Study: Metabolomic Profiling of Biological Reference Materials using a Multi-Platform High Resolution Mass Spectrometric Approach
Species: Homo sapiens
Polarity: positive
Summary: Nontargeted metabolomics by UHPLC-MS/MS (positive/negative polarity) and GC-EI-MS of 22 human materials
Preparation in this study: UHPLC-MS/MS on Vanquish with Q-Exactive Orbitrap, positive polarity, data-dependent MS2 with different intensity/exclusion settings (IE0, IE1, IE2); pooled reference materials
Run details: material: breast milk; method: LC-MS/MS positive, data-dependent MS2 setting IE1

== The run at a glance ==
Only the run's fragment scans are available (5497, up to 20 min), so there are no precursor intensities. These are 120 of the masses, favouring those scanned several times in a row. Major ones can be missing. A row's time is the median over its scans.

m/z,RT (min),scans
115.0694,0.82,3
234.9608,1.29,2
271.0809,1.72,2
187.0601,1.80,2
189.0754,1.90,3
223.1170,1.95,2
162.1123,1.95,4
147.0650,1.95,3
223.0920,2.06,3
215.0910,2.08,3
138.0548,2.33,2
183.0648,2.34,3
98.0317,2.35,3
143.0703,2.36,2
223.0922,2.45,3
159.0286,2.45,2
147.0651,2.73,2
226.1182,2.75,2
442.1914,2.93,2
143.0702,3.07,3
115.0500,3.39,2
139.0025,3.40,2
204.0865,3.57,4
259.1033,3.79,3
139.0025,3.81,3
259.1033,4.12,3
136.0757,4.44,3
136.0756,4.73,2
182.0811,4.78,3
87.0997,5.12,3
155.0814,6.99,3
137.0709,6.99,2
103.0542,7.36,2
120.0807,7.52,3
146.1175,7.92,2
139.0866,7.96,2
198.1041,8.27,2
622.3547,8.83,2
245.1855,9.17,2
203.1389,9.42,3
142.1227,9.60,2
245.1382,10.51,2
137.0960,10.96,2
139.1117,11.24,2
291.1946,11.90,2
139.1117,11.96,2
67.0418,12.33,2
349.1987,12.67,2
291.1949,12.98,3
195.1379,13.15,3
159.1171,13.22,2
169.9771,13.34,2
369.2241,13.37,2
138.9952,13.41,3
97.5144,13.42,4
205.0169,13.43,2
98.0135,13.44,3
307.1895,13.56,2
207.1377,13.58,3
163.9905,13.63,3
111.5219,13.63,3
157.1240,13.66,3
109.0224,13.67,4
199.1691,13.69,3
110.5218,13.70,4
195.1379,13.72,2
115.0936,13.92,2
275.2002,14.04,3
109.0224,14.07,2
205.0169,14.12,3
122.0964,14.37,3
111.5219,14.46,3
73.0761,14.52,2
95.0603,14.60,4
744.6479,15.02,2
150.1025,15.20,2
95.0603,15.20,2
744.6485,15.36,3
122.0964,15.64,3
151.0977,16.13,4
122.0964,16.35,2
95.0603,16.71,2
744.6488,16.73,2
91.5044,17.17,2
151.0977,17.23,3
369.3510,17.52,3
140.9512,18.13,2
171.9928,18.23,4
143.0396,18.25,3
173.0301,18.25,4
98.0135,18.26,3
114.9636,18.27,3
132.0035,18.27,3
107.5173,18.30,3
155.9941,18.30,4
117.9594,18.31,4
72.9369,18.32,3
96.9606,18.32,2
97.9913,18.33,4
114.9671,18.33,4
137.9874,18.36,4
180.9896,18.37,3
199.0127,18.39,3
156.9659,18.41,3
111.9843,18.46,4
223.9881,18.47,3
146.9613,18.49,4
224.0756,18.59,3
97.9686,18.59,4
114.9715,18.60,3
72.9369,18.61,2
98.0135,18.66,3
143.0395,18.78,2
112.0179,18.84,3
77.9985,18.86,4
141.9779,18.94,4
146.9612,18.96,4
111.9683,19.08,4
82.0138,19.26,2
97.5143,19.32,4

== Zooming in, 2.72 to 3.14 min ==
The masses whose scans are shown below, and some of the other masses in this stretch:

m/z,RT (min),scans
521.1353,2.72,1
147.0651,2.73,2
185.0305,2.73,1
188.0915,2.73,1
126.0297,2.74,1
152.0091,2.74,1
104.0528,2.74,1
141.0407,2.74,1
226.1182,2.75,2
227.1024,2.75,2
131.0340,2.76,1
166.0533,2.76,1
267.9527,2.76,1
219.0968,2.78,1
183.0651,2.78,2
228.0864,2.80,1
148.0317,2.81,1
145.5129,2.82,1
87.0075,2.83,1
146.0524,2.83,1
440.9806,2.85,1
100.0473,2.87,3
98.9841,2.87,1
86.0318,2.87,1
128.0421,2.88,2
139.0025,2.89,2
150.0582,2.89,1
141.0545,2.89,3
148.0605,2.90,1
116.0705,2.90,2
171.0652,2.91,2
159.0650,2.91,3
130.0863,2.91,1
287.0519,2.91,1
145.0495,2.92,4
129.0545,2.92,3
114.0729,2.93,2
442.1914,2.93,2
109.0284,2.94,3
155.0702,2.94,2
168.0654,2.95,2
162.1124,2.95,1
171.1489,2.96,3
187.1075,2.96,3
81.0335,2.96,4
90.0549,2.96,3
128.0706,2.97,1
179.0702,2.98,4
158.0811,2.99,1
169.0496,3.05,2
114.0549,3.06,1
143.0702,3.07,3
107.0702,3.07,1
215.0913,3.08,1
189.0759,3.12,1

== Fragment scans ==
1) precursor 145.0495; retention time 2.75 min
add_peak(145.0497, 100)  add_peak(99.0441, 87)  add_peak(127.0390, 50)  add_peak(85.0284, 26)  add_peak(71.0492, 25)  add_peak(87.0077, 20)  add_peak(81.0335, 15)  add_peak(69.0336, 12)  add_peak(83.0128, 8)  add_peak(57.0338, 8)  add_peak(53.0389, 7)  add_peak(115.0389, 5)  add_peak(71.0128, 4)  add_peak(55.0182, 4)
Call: Level 3: related to the [M+H-H2O]+ ion of Monomethyl glutaric acid, COC(=O)CCCC(=O)O, with +O (+15.9949 Da). (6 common, 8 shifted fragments) Ion formula C6H9O4+. Reads as an extra oxygen (hydroxylated or oxidized form). Treat the relationship as a lead only.
Peak assignments: m/z 53.0389 C4H5+; m/z 55.0182 C3H3O+; m/z 57.0338 C3H5O+; m/z 69.0336 C4H5O+; m/z 71.0128 C3H3O2+; m/z 71.0492 C4H7O+; m/z 81.0335 C5H5O+; m/z 85.0284 C4H5O2+; m/z 99.0441 C5H7O2+; m/z 115.0389 C5H7O3+; m/z 127.0390 C6H7O3+; m/z 145.0497 C6H9O4+ precursor

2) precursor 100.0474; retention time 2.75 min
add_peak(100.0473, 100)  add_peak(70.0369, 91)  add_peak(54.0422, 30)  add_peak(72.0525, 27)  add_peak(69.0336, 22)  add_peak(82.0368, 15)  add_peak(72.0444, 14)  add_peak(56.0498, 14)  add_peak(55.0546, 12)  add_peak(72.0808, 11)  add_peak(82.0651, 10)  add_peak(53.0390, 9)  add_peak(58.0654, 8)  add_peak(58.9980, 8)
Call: Composition C5H7O2+; not identified further. What was isolated is the M+1 isotope of that ion.

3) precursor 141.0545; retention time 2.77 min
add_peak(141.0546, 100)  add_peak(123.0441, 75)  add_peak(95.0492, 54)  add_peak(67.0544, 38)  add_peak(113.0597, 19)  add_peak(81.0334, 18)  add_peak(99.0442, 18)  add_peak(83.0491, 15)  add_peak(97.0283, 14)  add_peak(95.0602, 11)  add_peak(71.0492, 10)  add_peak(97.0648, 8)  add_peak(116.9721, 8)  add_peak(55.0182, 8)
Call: Composition C7H9O3+; not identified further.
Peak assignments: m/z 55.0182 C3H3O+; m/z 67.0544 C5H7+; m/z 71.0492 C4H7O+; m/z 81.0334 C5H5O+; m/z 83.0491 C5H7O+; m/z 95.0492 C6H7O+; m/z 97.0283 C5H5O2+; m/z 97.0648 C6H9O+; m/z 99.0442 C5H7O2+; m/z 113.0597 C6H9O2+; m/z 123.0441 C7H7O2+; m/z 141.0546 C7H9O3+ precursor

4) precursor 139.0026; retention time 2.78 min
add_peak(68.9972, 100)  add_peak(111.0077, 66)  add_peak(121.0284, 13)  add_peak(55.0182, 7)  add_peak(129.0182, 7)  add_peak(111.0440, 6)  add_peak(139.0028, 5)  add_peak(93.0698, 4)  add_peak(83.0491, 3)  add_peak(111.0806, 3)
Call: Composition C6H3O4+; not identified further. This ion alone may not settle the call.
Peak assignments: m/z 55.0182 C3H3O+; m/z 68.9972 C3HO2+; m/z 111.0077 C5H3O3+; m/z 139.0028 C6H3O4+ precursor

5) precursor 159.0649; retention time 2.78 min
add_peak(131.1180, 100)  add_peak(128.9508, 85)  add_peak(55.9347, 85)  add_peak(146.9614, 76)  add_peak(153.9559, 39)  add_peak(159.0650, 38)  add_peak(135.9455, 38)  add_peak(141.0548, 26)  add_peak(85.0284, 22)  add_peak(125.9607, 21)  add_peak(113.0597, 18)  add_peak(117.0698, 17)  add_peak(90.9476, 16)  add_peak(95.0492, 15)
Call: Ion formula probably C7H11O4+. Some main peaks are unassigned, so the spectrum may be mixed.

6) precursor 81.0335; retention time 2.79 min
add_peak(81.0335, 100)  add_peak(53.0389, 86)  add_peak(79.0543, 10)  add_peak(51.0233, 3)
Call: Composition C5H5O+; not identified further.
Peak assignments: m/z 53.0389 C4H5+; m/z 81.0335 C5H5O+ precursor

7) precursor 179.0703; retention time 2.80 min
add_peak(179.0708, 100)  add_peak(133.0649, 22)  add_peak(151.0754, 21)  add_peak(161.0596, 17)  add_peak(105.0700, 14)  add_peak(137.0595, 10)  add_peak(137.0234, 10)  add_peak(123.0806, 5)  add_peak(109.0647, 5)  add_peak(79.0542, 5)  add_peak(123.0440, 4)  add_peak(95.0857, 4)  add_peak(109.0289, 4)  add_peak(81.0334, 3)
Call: Composition C10H11O3+; not identified further.
Peak assignments: m/z 79.0542 C6H7+; m/z 81.0334 C5H5O+; m/z 95.0857 C7H11+; m/z 105.0700 C8H9+; m/z 109.0289 C6H5O2+; m/z 109.0647 C7H9O+; m/z 123.0440 C7H7O2+; m/z 123.0806 C8H11O+; m/z 133.0649 C9H9O+; m/z 137.0234 C7H5O3+; m/z 137.0595 C8H9O2+; m/z 151.0754 C9H11O2+; m/z 161.0596 C10H9O2+; m/z 179.0708 C10H11O3+ precursor

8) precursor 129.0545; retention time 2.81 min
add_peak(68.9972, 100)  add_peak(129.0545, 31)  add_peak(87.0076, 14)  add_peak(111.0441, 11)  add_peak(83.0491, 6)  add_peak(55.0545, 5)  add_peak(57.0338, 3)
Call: Composition C6H9O3+; not identified further.
Peak assignments: m/z 55.0545 C4H7+; m/z 68.9972 C3HO2+; m/z 83.0491 C5H7O+; m/z 87.0076 C3H3O3+; m/z 111.0441 C6H7O2+; m/z 129.0545 C6H9O3+ precursor

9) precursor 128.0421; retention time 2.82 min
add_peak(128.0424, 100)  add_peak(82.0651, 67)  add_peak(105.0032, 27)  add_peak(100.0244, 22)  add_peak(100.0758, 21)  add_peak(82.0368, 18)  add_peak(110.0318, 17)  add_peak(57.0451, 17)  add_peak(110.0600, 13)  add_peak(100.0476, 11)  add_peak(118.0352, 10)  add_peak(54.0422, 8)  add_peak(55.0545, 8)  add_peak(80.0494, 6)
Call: Precursor loses H2O to 110.0318, CO to 100.0476, CH2O2 to 82.0368, C2H2O3 to 54.0422. Fragments with one fitting formula: 82.0651 C5H8N+, 80.0494 C5H6N+, 57.0451 C2H5N2+, 55.0545 C4H7+.

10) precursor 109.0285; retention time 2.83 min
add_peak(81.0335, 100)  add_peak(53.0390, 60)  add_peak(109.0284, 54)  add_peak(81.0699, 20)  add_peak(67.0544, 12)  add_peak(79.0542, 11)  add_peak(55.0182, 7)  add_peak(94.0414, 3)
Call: Composition C6H5O2+; not identified further.
Chance of each structure: 1,4-benzoquinone, O=C1C=CC(=O)C=C1 as [M+H]+ 27%; 5-Hydroxymethyl-2-furancarboxaldehyde, O=Cc1ccc(CO)o1 as [M+H-H2O]+ 10%; 1,2-Benzoquinone, O=C1C=CC=CC1=O as [M+H]+ 6%; not listed 57%
Peak assignments: m/z 53.0390 C4H5+; m/z 55.0182 C3H3O+; m/z 81.0335 C5H5O+; m/z 109.0284 C6H5O2+ precursor

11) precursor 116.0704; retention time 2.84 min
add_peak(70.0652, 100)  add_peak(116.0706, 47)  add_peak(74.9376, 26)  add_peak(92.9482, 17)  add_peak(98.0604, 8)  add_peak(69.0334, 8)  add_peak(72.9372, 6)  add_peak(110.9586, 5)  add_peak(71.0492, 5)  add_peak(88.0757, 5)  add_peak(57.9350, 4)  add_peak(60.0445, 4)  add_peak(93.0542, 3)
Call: Composition C5H10NO2+; not identified further. Class: Carboxylic acids and derivatives. May be an in-source fragment.
Peak assignments: m/z 69.0334 C4H5O+; m/z 70.0652 C4H8N+; m/z 71.0492 C4H7O+; m/z 88.0757 C4H10NO+; m/z 98.0604 C5H8NO+; m/z 116.0706 C5H10NO2+ precursor

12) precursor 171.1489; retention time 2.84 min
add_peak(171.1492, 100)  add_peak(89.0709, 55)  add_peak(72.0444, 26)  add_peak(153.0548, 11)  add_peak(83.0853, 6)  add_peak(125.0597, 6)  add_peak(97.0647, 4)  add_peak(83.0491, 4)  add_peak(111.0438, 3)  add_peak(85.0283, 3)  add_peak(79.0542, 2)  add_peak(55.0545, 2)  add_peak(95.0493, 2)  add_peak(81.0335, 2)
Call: Tentatively 3-Cyclohexyl-1,1-dimethylurea, CN(C)C(=O)NC1CCCCC1 or a related isomer (C9H18N2O, [M+H]+).
Chance of each structure for C9H18N2O [M+H]+: 3-Cyclohexyl-1,1-dimethylurea, CN(C)C(=O)NC1CCCCC1 32%; not listed 68%
Peak assignments: m/z 72.0444 C3H6NO+; m/z 79.0542 C6H7+; m/z 83.0491 C5H7O+; m/z 83.0853 C6H11+; m/z 89.0709 C3H9N2O+; m/z 97.0647 C6H9O+; m/z 171.1492 C9H19N2O+ precursor

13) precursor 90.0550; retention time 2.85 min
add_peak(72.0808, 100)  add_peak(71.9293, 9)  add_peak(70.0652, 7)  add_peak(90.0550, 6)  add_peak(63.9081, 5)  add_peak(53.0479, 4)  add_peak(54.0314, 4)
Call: Ion formula probably C3H8NO2+. Some main peaks are unassigned, so the spectrum may be mixed.

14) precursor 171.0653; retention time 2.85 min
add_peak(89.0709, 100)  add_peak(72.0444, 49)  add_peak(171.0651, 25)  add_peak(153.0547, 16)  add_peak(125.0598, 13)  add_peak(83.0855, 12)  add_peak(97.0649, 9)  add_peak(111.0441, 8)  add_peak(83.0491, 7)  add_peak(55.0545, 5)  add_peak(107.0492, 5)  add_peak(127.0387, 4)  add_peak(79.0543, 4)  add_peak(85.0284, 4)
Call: Composition C8H11O4+; not identified further.

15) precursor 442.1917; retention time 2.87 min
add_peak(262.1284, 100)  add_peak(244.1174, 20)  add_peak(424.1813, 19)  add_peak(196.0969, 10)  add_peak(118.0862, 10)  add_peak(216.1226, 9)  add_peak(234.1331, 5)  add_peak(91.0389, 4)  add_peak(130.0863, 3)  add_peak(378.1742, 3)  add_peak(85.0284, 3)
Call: Composition C17H32NO12+; not identified further.
Peak assignments: m/z 91.0389 C3H7O3+; m/z 118.0862 C5H12NO2+; m/z 196.0969 C10H14NO3+; m/z 216.1226 C10H18NO4+; m/z 234.1331 C10H20NO5+; m/z 244.1174 C11H18NO5+; m/z 262.1284 C11H20NO6+; m/z 424.1813 C17H30NO11+

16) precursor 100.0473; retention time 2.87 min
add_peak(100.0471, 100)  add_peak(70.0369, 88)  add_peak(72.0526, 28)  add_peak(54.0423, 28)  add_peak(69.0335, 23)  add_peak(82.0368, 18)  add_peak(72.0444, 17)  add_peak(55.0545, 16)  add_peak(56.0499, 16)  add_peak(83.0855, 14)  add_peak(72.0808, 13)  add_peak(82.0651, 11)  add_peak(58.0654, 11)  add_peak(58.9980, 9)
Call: Composition C5H7O2+; not identified further. What was isolated is the M+1 isotope of that ion.

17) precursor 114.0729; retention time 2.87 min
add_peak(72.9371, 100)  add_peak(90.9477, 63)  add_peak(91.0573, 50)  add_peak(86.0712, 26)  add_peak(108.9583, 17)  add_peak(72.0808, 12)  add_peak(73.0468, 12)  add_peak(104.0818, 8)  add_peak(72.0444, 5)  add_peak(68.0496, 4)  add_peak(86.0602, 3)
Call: Unassigned.

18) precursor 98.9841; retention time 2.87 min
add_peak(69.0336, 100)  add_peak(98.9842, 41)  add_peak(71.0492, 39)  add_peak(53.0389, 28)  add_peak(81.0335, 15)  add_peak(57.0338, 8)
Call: Not annotated.

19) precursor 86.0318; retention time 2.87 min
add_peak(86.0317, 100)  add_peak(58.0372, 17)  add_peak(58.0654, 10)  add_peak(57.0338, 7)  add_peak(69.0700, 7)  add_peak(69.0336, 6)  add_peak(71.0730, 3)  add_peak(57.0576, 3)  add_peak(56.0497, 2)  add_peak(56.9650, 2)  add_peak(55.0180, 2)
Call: Composition C4H5O2+; not identified further. What was isolated is the M+1 isotope of that ion.

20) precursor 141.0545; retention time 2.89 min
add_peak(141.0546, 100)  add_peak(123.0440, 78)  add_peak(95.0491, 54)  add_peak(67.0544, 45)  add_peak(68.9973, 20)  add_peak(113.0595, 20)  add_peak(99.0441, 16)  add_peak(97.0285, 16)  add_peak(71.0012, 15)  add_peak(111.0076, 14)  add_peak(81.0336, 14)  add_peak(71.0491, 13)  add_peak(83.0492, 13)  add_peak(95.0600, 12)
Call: Composition C7H9O3+; not identified further.
Peak assignments: m/z 67.0544 C5H7+; m/z 68.9973 C3HO2+; m/z 71.0491 C4H7O+; m/z 81.0336 C5H5O+; m/z 83.0492 C5H7O+; m/z 95.0491 C6H7O+; m/z 97.0285 C5H5O2+; m/z 99.0441 C5H7O2+; m/z 111.0076 C5H3O3+; m/z 113.0595 C6H9O2+; m/z 123.0440 C7H7O2+; m/z 141.0546 C7H9O3+ precursor

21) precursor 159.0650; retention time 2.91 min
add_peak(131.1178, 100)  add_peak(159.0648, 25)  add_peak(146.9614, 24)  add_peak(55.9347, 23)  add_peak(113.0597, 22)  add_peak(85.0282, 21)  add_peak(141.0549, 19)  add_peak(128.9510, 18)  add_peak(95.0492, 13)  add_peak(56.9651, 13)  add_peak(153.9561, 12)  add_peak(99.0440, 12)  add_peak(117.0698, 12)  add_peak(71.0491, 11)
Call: Ion formula probably C7H11O4+. Some main peaks are unassigned, so the spectrum may be mixed.

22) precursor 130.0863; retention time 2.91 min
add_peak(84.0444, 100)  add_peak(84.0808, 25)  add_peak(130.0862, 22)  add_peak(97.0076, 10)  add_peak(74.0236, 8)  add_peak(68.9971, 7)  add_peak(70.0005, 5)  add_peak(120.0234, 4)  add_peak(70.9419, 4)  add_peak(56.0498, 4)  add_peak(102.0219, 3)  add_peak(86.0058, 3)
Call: Composition C6H12NO2+; not identified further.
Peak assignments: m/z 68.9971 C3HO2+; m/z 74.0236 C2H4NO2+; m/z 84.0444 C4H6NO+; m/z 84.0808 C5H10N+; m/z 130.0862 C6H12NO2+ precursor

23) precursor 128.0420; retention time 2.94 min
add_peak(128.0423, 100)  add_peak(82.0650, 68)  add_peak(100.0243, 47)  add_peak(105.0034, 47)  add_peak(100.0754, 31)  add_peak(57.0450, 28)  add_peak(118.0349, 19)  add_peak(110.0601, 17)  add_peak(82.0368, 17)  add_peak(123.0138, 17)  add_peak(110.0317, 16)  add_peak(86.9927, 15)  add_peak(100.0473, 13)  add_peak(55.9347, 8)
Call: Precursor loses H2O to 110.0317, CO to 100.0473, CH2O2 to 82.0368. Fragments with one fitting formula: 82.0650 C5H8N+, 57.0450 C2H5N2+.

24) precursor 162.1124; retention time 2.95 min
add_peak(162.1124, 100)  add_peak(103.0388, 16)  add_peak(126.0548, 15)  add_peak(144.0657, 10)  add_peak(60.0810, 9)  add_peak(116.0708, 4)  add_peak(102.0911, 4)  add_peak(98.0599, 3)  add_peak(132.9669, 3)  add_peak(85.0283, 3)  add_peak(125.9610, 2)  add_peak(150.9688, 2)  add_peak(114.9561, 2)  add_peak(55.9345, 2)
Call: Composition C7H16NO3+; not identified further.
Peak assignments: m/z 60.0810 C3H10N+; m/z 85.0283 C4H5O2+; m/z 98.0599 C5H8NO+; m/z 102.0911 C5H12NO+; m/z 103.0388 C4H7O3+; m/z 116.0708 C5H10NO2+; m/z 162.1124 C7H16NO3+ precursor

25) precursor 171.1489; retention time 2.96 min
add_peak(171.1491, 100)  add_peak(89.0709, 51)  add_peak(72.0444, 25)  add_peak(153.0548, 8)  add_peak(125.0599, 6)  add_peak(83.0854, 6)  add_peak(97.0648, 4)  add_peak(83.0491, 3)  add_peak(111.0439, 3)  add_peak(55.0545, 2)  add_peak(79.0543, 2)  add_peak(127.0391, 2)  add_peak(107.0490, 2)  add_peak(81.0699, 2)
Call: Tentatively 3-Cyclohexyl-1,1-dimethylurea, CN(C)C(=O)NC1CCCCC1 or a related isomer (C9H18N2O, [M+H]+).
Chance of each structure for C9H18N2O [M+H]+: 3-Cyclohexyl-1,1-dimethylurea, CN(C)C(=O)NC1CCCCC1 27%; not listed 73%
Peak assignments: m/z 55.0545 C4H7+; m/z 72.0444 C3H6NO+; m/z 79.0543 C6H7+; m/z 83.0491 C5H7O+; m/z 83.0854 C6H11+; m/z 89.0709 C3H9N2O+; m/z 97.0648 C6H9O+; m/z 171.1491 C9H19N2O+ precursor

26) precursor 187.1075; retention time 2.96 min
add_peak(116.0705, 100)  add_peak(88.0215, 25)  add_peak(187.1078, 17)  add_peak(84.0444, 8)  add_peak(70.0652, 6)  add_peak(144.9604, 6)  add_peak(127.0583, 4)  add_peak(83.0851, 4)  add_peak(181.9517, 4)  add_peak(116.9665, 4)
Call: Likely formula C8H14N2O3 ([M+H]+, ion C8H15N2O3+).
Chance of each structure for C8H14N2O3 [M+H]+: Alanyl-proline, CC(N)C(=O)N1CCCC1C(=O)O 44%; 1-[2-(methylamino)acetyl]pyrrolidine-2-carboxylic acid, CNCC(=O)N1CCCC1C(=O)O 9%; not listed 47%
Peak assignments: m/z 70.0652 C4H8N+; m/z 84.0444 C4H6NO+; m/z 116.0705 C5H10NO2+; m/z 187.1078 C8H15N2O3+ precursor

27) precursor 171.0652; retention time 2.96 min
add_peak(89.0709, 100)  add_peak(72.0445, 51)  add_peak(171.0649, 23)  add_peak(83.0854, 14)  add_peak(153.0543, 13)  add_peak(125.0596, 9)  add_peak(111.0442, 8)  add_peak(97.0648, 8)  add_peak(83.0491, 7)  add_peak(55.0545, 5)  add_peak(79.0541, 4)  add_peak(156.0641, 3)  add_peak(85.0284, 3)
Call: Likely formula C8H10O4 ([M+H]+, ion C8H11O4+).

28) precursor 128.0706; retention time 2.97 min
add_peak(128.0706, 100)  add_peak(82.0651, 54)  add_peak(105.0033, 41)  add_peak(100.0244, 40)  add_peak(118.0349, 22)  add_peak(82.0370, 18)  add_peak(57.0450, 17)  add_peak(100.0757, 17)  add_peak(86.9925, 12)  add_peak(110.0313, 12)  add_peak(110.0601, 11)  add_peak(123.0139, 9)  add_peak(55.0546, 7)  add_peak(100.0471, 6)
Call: Composition C6H10NO2+; not identified further.

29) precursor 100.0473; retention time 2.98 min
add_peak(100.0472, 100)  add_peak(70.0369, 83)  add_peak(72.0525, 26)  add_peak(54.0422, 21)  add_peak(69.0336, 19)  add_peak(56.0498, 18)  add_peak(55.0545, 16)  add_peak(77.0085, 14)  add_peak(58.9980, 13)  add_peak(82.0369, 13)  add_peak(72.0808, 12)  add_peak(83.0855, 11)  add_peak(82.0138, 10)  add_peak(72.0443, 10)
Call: Composition C5H7O2+; not identified further. What was isolated is the M+1 isotope of that ion.

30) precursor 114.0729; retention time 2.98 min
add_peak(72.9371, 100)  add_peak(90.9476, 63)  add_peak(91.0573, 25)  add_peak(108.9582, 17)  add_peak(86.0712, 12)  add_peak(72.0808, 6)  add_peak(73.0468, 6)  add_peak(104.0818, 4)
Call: No annotation.

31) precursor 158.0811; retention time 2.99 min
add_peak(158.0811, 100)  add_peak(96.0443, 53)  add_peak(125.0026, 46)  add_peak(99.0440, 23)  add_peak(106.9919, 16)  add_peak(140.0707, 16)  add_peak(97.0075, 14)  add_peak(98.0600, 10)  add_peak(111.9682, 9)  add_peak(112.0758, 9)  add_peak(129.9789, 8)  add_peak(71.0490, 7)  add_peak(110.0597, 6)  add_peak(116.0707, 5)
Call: Composition C7H12NO3+; not identified further.
Chance of each structure for C7H11NO3 [M+H]+: Paramethadione, CCC1(C)OC(=O)N(C)C1=O 13%; 3-(2-methyl-4,5-dihydro-1,3-oxazol-5-yl)propanoic acid, CC1=NCC(CCC(=O)O)O1 4%; O=C1C(O)CC2CCC1(O)N2 (in silico) 4%; not listed 79%
Peak assignments: m/z 71.0490 C4H7O+; m/z 96.0443 C5H6NO+; m/z 98.0600 C5H8NO+; m/z 99.0440 C5H7O2+; m/z 110.0597 C6H8NO+; m/z 112.0758 C6H10NO+; m/z 116.0707 C5H10NO2+; m/z 140.0707 C7H10NO2+; m/z 158.0811 C7H12NO3+ precursor

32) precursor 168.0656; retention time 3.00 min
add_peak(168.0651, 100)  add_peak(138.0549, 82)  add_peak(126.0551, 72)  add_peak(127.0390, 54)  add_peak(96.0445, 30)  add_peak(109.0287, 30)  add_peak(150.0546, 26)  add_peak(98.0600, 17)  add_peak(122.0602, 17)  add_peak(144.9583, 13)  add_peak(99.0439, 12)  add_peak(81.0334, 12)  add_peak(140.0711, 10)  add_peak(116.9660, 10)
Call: Composition C8H10NO3+; not identified further.
Peak assignments: m/z 81.0334 C5H5O+; m/z 96.0445 C5H6NO+; m/z 98.0600 C5H8NO+; m/z 99.0439 C5H7O2+; m/z 109.0287 C6H5O2+; m/z 122.0602 C7H8NO+; m/z 126.0551 C6H8NO2+; m/z 127.0390 C6H7O3+; m/z 138.0549 C7H8NO2+; m/z 140.0711 C7H10NO2+; m/z 150.0546 C8H8NO2+; m/z 168.0651 C8H10NO3+ precursor

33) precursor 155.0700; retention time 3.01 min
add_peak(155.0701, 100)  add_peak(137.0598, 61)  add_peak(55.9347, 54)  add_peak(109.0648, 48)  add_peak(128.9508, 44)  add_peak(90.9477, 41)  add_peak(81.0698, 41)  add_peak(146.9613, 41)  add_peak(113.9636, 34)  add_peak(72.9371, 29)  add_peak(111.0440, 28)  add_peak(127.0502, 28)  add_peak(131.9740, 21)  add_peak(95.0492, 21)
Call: Composition C8H11O3+; not identified further.

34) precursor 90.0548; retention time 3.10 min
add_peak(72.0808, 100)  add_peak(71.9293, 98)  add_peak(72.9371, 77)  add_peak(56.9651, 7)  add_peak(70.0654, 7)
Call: Ion formula probably C3H8NO2+. Some main peaks are unassigned, so the spectrum may be mixed.

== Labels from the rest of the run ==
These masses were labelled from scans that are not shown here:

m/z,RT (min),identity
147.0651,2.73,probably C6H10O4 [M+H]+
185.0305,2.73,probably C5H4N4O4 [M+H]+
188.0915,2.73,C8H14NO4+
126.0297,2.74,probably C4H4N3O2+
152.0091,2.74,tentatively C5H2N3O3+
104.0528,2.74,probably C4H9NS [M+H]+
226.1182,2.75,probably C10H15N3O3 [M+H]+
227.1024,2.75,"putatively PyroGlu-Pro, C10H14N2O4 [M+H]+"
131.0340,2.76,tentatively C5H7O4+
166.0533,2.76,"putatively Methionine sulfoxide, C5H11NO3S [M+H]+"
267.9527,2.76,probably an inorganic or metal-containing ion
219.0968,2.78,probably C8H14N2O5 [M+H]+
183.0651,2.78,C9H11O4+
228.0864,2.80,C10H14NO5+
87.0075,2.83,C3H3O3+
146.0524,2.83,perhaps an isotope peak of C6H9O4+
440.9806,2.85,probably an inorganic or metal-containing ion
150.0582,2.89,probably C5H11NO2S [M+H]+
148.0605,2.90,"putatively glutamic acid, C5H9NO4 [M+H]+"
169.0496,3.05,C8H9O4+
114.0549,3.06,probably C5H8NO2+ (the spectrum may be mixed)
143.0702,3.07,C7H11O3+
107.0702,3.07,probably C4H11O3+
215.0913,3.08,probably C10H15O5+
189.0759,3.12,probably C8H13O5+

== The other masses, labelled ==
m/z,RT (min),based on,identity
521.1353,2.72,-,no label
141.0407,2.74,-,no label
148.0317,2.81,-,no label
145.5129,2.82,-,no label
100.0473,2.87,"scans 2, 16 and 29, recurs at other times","perhaps an isotope peak of C5H7O2+ (perhaps background, or a peak's tail)"
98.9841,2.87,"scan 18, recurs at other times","no label (perhaps background, or a peak's tail)"
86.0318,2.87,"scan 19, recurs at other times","perhaps an isotope peak of C4H5O2+ (perhaps background, or a peak's tail)"
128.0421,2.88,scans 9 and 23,no label
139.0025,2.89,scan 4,probably C6H3O4+
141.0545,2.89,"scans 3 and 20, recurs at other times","C7H9O3+ (perhaps background, or a peak's tail)"
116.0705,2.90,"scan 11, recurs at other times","C5H10NO2+ (perhaps background, or a peak's tail)"
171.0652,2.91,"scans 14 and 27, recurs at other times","probably C8H10O4 [M+H]+ (perhaps background, or a peak's tail)"
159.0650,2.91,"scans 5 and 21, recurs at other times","tentatively C7H11O4+ (the spectrum may be mixed) (perhaps background, or a peak's tail)"
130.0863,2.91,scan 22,C6H12NO2+
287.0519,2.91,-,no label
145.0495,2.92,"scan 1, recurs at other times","C6H9O4+ (perhaps background, or a peak's tail)"
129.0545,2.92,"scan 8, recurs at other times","C6H9O3+ (perhaps background, or a peak's tail)"
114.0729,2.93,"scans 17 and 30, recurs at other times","no label (perhaps background, or a peak's tail)"
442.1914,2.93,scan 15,C17H32NO12+
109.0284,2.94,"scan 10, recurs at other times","C6H5O2+ (perhaps background, or a peak's tail)"
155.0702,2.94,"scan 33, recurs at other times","probably C8H11O3+ (perhaps background, or a peak's tail)"
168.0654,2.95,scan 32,C8H10NO3+
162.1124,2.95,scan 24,C7H16NO3+
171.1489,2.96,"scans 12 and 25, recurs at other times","tentatively 3-Cyclohexyl-1,1-dimethylurea or an isomer, C9H18N2O [M+H]+ (perhaps background, or a peak's tail)"
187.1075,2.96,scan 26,probably C8H14N2O3 [M+H]+
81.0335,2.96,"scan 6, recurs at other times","C5H5O+ (perhaps background, or a peak's tail)"
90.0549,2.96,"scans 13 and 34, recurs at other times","tentatively C3H8NO2+ (the spectrum may be mixed) (perhaps background, or a peak's tail)"
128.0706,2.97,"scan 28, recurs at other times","probably C6H10NO2+ (perhaps background, or a peak's tail)"
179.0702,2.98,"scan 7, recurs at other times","C10H11O3+ (perhaps background, or a peak's tail)"
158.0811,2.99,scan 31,C7H12NO3+